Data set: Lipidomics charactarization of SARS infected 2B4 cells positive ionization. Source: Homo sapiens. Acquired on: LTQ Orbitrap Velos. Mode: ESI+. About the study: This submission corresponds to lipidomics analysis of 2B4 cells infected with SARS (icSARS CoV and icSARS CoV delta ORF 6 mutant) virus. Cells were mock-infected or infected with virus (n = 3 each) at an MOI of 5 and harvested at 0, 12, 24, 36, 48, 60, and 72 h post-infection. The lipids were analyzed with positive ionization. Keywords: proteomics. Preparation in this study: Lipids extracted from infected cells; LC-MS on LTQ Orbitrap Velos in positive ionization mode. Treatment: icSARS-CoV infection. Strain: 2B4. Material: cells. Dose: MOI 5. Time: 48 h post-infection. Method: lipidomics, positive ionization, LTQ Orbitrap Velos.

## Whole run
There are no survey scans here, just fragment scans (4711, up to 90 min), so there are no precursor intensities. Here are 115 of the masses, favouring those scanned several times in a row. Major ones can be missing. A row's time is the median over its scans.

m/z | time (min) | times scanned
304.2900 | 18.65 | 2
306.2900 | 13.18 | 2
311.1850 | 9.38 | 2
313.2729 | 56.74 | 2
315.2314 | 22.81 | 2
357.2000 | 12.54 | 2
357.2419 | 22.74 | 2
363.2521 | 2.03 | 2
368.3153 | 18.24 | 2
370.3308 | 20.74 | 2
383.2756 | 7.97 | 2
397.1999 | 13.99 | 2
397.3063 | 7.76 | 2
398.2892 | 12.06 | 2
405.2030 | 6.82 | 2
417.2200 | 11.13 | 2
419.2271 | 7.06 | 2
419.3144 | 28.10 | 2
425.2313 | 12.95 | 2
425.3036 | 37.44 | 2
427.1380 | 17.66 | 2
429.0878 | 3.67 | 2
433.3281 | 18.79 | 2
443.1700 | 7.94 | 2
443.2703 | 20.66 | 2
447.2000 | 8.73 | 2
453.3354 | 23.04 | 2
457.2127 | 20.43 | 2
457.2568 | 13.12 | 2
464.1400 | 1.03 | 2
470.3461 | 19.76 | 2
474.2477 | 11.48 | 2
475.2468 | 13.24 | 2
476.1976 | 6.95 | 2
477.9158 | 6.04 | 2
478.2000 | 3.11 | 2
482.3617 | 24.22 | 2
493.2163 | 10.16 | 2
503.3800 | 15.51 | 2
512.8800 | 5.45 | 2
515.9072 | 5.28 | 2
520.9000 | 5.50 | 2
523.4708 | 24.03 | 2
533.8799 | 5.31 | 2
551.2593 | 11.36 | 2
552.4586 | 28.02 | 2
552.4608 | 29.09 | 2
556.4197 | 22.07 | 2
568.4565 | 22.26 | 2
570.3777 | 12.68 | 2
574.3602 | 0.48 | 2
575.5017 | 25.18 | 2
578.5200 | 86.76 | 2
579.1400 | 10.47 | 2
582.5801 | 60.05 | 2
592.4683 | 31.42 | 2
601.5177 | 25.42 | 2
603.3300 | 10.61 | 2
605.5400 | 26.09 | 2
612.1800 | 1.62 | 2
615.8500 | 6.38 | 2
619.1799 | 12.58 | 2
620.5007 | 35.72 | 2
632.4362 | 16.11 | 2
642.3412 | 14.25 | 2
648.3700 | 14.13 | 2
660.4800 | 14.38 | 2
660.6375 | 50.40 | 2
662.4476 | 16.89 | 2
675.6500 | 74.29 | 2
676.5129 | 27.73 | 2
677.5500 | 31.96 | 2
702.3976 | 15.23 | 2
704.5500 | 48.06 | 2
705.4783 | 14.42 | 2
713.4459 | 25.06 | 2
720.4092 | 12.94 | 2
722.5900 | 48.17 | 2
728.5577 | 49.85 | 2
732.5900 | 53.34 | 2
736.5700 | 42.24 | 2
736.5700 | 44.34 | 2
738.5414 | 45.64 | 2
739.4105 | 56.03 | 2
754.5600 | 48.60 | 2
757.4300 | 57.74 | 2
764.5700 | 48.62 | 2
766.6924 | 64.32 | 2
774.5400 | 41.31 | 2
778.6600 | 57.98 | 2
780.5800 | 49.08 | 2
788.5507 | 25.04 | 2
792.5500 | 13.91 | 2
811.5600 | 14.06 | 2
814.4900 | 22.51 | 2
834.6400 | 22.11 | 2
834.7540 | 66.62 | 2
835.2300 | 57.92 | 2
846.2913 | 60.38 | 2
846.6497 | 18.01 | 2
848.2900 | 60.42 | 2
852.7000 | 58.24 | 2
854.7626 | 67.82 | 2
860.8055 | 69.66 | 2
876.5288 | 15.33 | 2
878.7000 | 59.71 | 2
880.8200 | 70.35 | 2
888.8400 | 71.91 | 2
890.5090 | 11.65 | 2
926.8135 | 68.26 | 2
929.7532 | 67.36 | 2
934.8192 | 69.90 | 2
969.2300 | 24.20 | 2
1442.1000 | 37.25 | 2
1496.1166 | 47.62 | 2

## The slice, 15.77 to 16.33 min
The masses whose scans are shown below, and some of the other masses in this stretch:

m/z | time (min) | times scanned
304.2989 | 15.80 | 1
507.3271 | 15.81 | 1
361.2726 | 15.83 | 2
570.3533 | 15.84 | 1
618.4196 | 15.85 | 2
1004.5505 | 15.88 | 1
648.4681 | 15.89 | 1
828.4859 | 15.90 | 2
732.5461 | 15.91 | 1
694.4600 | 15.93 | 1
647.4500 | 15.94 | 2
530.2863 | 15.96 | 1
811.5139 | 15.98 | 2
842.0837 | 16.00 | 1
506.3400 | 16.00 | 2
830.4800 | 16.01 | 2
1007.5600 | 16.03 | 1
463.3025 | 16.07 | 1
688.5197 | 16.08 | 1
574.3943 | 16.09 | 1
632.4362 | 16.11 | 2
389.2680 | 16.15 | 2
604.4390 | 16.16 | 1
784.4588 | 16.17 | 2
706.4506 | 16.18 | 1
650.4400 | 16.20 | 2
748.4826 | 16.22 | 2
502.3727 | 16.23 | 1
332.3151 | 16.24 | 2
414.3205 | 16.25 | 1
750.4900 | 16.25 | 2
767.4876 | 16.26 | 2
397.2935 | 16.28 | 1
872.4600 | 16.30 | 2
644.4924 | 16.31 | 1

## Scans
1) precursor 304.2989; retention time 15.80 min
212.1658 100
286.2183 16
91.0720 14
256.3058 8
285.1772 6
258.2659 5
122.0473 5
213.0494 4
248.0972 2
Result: The ion is C21H38N+. A better scan would help confirm this. Some main peaks are unassigned, so the spectrum may be mixed.

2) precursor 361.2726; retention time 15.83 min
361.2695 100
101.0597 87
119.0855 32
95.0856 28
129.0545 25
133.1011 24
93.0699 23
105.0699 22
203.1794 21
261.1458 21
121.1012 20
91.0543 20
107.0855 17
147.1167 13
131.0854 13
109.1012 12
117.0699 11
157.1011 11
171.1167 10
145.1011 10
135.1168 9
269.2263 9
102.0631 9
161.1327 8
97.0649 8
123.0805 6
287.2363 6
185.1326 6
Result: Level 4: C23H36O3 | [M+H]+.
Annotated peaks:
  m/z 361.2695 precursor
  m/z 287.2363 C20H31O+ loss of C3H6O2
  m/z 269.2263 C20H29+ loss of C3H8O3
  m/z 203.1794 C15H23+
  m/z 185.1326 C14H17+
  m/z 171.1167 C13H15+
  m/z 161.1327 C12H17+
  m/z 157.1011 C12H13+
  m/z 147.1167 C11H15+
  m/z 145.1011 C11H13+
  m/z 135.1168 C10H15+
  m/z 133.1011 C10H13+
  m/z 131.0854 C10H11+
  m/z 129.0545 C6H9O3+
  m/z 123.0805 C8H11O+
  m/z 121.1012 C9H13+
  m/z 119.0855 C9H11+
  m/z 117.0699 C9H9+
  m/z 109.1012 C8H13+
  m/z 107.0855 C8H11+
  m/z 105.0699 C8H9+
  m/z 101.0597 C5H9O2+
  m/z 97.0649 C6H9O+
  m/z 95.0856 C7H11+
  m/z 93.0699 C7H9+
  m/z 91.0543 C7H7+

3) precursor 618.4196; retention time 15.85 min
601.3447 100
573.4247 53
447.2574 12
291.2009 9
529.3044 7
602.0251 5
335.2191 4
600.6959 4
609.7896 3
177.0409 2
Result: Tentative composition C32H60NO10+. A better scan would help confirm this. Some main peaks are unassigned, so the spectrum may be mixed.

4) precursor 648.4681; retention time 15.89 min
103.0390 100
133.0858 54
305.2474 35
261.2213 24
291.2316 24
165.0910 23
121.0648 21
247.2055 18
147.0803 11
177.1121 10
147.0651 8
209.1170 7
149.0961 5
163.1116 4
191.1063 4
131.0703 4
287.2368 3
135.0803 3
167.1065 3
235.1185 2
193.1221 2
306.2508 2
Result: By mass alone: 147.0651 C6H11O4+, 133.0858 C6H13O3+, 121.0648 C8H9O+, 103.0390 C4H7O3+. Tentative formulas, best first: C34H66NO10+ 0.41.

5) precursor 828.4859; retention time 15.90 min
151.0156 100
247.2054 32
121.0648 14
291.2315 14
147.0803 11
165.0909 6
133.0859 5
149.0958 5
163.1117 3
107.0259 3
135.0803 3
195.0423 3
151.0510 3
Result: By mass alone: 133.0859 C6H13O3+, 121.0648 C8H9O+.

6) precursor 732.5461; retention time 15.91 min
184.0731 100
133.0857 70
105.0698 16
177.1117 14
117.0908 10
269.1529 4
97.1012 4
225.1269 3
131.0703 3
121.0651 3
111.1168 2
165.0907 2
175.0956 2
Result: By mass alone: 133.0857 C6H13O3+, 117.0908 C6H13O2+, 105.0698 C8H9+.

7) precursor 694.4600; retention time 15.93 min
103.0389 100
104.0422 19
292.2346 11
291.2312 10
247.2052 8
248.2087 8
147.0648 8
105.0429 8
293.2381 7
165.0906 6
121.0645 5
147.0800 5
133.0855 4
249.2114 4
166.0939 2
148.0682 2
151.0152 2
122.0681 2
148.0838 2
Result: By mass alone: 121.0645 C8H9O+, 103.0389 C4H7O3+.

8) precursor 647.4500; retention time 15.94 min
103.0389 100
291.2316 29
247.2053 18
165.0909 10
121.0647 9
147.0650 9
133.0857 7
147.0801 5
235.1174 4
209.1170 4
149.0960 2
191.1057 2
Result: Tentative formulas, best first: C38H63O8+ 0.83. The first would be C38H62O8 as [M+H]+. If C38H63O8+: fragment formulas: 291.2316 C19H31O2+, 247.2053 C17H27O+, 165.0909 C10H13O2+, 147.0801 C10H11O+, 147.0650 C6H11O4+, 121.0647 C8H9O+, 103.0389 C4H7O3+.

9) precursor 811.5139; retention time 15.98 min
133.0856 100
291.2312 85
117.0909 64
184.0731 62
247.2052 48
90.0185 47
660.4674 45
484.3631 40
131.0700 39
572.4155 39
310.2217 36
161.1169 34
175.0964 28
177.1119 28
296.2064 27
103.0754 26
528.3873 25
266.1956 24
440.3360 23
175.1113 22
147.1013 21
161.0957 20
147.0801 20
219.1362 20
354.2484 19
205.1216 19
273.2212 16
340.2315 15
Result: By mass alone: 161.1169 C8H17O3+, 147.1013 C7H15O3+, 133.0856 C6H13O3+, 131.0700 C6H11O3+, 117.0909 C6H13O2+, 103.0754 C5H11O2+.

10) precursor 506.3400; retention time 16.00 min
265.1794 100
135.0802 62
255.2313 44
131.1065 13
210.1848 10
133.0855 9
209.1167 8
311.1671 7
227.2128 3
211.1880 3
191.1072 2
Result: By mass alone: 135.0802 C9H11O+, 131.1065 C7H15O2+. Tentative formulas, best first: C28H48N3O3S+ 0.11.

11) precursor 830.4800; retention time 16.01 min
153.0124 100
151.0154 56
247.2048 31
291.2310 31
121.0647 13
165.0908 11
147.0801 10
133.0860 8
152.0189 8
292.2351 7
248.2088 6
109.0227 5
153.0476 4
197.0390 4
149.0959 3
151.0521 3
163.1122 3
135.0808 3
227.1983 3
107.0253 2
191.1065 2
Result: By mass alone: 133.0860 C6H13O3+, 121.0647 C8H9O+.

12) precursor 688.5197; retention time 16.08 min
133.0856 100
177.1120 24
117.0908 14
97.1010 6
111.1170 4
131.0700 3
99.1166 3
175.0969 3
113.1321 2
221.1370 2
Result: Tentatively CCCCCCCCCCCCOCCOCCOCCOCCOCCOCCOCCOCCOCCOCCOCCO or a related isomer (C34H70O12, [M+NH4]+). Estimated probability 0.69. Likely class: Organooxygen compounds.
Annotated peaks:
  m/z 177.1120 C8H17O4+
  m/z 133.0856 C6H13O3+
  m/z 117.0908 C6H13O2+
  m/z 111.1170 C8H15+
  m/z 97.1010 C7H13+

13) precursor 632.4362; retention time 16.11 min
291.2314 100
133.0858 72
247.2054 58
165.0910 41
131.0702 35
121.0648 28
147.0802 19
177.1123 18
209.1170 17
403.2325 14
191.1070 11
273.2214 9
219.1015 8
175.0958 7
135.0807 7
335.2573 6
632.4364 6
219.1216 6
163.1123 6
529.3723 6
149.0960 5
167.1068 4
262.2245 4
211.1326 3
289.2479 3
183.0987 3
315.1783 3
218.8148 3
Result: C33H62NO10+; most likely C33H58O10 as [M+NH4]+. No structure assigned. Estimated probability 0.86.
Structure candidates for C33H58O10 [M+NH4]+, most likely first:
  CCCCCCCCCc1ccc(OCCOCCOCCOCCOCCOCCOCCOCCC(=O)OC)cc1, p=0.48
  CCCCCCCCCc1ccc(OCCOCCOCCOCCOCCOCCOCCOCCOCC=O)cc1, p=0.07
  CCCCCCCCCc1ccc(OCCOCCOCCOCCOCCOCCOCCOCCOC(C)=O)cc1, p=0.04
  none of these, p=0.41
Annotated peaks:
  m/z 632.4364 precursor
  m/z 529.3723 C29H53O8+
  m/z 403.2325 C20H35O8+
  m/z 335.2573 C21H35O3+
  m/z 291.2314 C19H31O2+
  m/z 273.2214 C19H29O+
  m/z 247.2054 C17H27O+
  m/z 219.1216 C10H19O5+
  m/z 219.1015 C13H15O3+
  m/z 209.1170 C12H17O3+
  m/z 191.1070 C12H15O2+
  m/z 177.1123 C8H17O4+
  m/z 175.0958 C8H15O4+
  m/z 165.0910 C10H13O2+
  m/z 163.1123 C11H15O+
  m/z 149.0960 C10H13O+
  m/z 147.0802 C10H11O+
  m/z 135.0807 C9H11O+
  m/z 133.0858 C6H13O3+
  m/z 131.0702 C6H11O3+
  m/z 121.0648 C8H9O+

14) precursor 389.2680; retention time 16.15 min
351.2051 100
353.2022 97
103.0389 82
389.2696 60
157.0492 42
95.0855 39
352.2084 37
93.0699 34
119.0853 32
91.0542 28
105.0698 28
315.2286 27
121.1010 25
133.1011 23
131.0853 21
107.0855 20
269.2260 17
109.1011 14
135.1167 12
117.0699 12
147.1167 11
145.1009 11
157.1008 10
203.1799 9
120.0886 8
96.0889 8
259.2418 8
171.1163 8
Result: By mass alone: 171.1163 C13H15+, 157.1008 C12H13+, 147.1167 C11H15+, 145.1009 C11H13+, 135.1167 C10H15+, 133.1011 C10H13+, 131.0853 C10H11+, 121.1010 C9H13+, 119.0853 C9H11+, 117.0699 C9H9+, 109.1011 C8H13+, 107.0855 C8H11+, 105.0698 C8H9+, 103.0389 C4H7O3+, 95.0855 C7H11+, 93.0699 C7H9+, 91.0542 C7H7+.

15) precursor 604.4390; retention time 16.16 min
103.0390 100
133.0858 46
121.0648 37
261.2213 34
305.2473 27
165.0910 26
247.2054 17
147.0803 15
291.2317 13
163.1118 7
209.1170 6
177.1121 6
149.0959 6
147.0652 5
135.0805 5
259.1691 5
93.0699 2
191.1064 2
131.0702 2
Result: C32H62NO9+; most likely C32H58O9 as [M+NH4]+. No structure assigned. Estimated probability 0.80.
Structure candidates for C32H58O9 [M+NH4]+, most likely first:
  CCCCCCCCCCc1ccc(OCCOCCOCCOCCOCCOCCOCCOCCO)cc1 (in silico), p=0.12
  none of these, p=0.88
Annotated peaks:
  m/z 305.2473 C20H33O2+
  m/z 291.2317 C19H31O2+
  m/z 261.2213 C18H29O+
  m/z 259.1691 C17H23O2+
  m/z 247.2054 C17H27O+
  m/z 209.1170 C12H17O3+
  m/z 165.0910 C10H13O2+
  m/z 163.1118 C11H15O+
  m/z 149.0959 C10H13O+
  m/z 147.0803 C10H11O+
  m/z 147.0652 C6H11O4+
  m/z 135.0805 C9H11O+
  m/z 121.0648 C8H9O+
  m/z 103.0390 C4H7O3+

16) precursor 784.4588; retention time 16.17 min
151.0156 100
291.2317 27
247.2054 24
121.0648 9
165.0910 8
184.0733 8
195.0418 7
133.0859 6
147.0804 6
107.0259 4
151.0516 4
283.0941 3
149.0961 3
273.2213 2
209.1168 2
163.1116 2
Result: By mass alone: 133.0859 C6H13O3+, 121.0648 C8H9O+.

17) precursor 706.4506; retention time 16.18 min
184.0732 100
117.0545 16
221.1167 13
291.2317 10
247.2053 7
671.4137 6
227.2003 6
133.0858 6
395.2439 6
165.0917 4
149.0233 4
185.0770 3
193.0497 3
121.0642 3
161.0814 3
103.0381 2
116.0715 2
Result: By mass alone: 133.0858 C6H13O3+, 117.0545 C5H9O3+.

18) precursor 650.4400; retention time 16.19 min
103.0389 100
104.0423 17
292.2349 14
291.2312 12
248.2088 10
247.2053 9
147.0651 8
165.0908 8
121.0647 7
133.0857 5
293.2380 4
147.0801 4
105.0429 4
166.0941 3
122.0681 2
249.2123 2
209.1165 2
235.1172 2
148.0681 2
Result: Tentative composition C40H60NO6+. A better scan would help confirm this. Estimated probability 0.77.
Annotated peaks:
  m/z 291.2312 C19H31O2+
  m/z 247.2053 C17H27O+
  m/z 165.0908 C10H13O2+
  m/z 147.0801 C10H11O+
  m/z 147.0651 C6H11O4+
  m/z 121.0647 C8H9O+
  m/z 103.0389 C4H7O3+

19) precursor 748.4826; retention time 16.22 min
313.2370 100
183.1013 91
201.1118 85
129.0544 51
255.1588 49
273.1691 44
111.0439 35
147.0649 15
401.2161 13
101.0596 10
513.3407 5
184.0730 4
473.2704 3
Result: C38H70NO13+; most likely C38H66O13 as [M+NH4]+. No structure assigned. Estimated probability 0.84.
Annotated peaks:
  m/z 513.3407 C28H49O8+
  m/z 401.2161 C20H33O8+
  m/z 313.2370 C18H33O4+
  m/z 273.1691 C14H25O5+
  m/z 255.1588 C14H23O4+
  m/z 201.1118 C10H17O4+
  m/z 183.1013 C10H15O3+
  m/z 147.0649 C6H11O4+
  m/z 129.0544 C6H9O3+
  m/z 111.0439 C6H7O2+
  m/z 101.0596 C5H9O2+

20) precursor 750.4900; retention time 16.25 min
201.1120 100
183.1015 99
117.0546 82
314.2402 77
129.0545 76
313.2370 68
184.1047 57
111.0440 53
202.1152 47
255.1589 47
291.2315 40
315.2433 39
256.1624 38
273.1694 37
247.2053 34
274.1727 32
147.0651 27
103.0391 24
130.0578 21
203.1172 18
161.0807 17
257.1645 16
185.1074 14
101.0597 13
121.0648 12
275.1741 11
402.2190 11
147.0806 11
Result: Tentative composition C38H70NO13+. What was isolated is the M+2 isotope of that ion. Estimated probability 0.70.

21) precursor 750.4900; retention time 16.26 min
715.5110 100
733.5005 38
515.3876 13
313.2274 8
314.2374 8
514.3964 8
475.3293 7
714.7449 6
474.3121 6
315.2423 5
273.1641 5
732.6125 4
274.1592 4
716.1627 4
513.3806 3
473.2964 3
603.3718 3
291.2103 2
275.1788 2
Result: Tentative composition C38H70NO13+. What was isolated is the M+2 isotope of that ion.

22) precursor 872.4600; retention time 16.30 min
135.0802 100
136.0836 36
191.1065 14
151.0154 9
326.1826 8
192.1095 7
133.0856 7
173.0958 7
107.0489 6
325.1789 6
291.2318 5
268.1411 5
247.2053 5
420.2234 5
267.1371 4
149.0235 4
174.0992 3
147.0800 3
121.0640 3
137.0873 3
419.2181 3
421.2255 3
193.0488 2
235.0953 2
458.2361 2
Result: Tentative composition C54H64NO9+. What was isolated is the M+2 isotope of that ion. Estimated probability 0.63.

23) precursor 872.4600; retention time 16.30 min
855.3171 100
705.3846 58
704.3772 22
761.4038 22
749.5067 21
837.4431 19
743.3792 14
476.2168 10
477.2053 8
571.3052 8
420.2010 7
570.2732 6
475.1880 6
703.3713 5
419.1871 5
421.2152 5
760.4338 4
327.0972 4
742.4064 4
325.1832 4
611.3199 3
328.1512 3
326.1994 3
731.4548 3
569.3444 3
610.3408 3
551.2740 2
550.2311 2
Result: Tentative composition C54H64NO9+. What was isolated is the M+2 isotope of that ion.

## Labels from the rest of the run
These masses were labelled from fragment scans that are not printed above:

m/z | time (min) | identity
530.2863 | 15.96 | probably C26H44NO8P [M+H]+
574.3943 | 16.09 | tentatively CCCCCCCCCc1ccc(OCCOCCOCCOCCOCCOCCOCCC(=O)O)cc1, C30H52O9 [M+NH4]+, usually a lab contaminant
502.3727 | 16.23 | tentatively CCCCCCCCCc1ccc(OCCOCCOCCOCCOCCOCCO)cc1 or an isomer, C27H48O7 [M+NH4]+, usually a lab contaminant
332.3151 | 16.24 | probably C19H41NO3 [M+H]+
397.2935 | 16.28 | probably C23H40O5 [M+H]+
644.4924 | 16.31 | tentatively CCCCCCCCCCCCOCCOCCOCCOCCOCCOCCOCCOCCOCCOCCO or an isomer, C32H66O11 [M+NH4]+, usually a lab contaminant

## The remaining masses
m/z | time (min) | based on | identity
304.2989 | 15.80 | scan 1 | probably C21H38N+ (the spectrum may be mixed)
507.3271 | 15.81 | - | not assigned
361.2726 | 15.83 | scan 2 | probably C23H36O3 [M+H]+
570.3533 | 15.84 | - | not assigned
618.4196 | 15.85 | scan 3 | tentatively C32H60NO10+ (the spectrum may be mixed)
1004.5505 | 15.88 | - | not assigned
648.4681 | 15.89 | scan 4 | not assigned
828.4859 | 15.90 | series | probably an ethoxylated polymer, one of a series with steps of C2H4O
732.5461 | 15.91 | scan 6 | not assigned
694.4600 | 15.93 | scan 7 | not assigned
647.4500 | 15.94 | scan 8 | not assigned
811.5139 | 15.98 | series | probably an ethoxylated polymer, one of a series with steps of C2H4O
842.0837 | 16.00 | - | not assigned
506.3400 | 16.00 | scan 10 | not assigned
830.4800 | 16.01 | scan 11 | not assigned
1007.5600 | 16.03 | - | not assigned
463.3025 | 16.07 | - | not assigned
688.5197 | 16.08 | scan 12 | tentatively CCCCCCCCCCCCOCCOCCOCCOCCOCCOCCOCCOCCOCCOCCOCCO or an isomer, C34H70O12 [M+NH4]+, usually a lab contaminant
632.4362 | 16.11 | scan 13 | probably C33H58O10 [M+NH4]+
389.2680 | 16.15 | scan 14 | not assigned
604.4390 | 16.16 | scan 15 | probably C32H58O9 [M+NH4]+
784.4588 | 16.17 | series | probably an ethoxylated polymer, one of a series with steps of C2H4O
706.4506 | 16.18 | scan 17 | not assigned
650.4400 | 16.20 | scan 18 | tentatively C40H60NO6+
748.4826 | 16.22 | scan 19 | probably C38H66O13 [M+NH4]+
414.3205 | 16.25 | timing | probably [M+NH4]+ of the molecule that gives 397.2935 (C23H40O5)
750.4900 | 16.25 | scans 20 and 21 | perhaps an isotope peak of C38H70NO13+
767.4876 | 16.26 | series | probably an ethoxylated polymer, one of a series with steps of C2H4O
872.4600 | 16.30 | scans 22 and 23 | perhaps an isotope peak of C54H64NO9+

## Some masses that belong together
- At 16.28 min, 2 masses probably come from one molecule, C23H40O5: 397.2935 [M+H]+ and 414.3205 [M+NH4]+.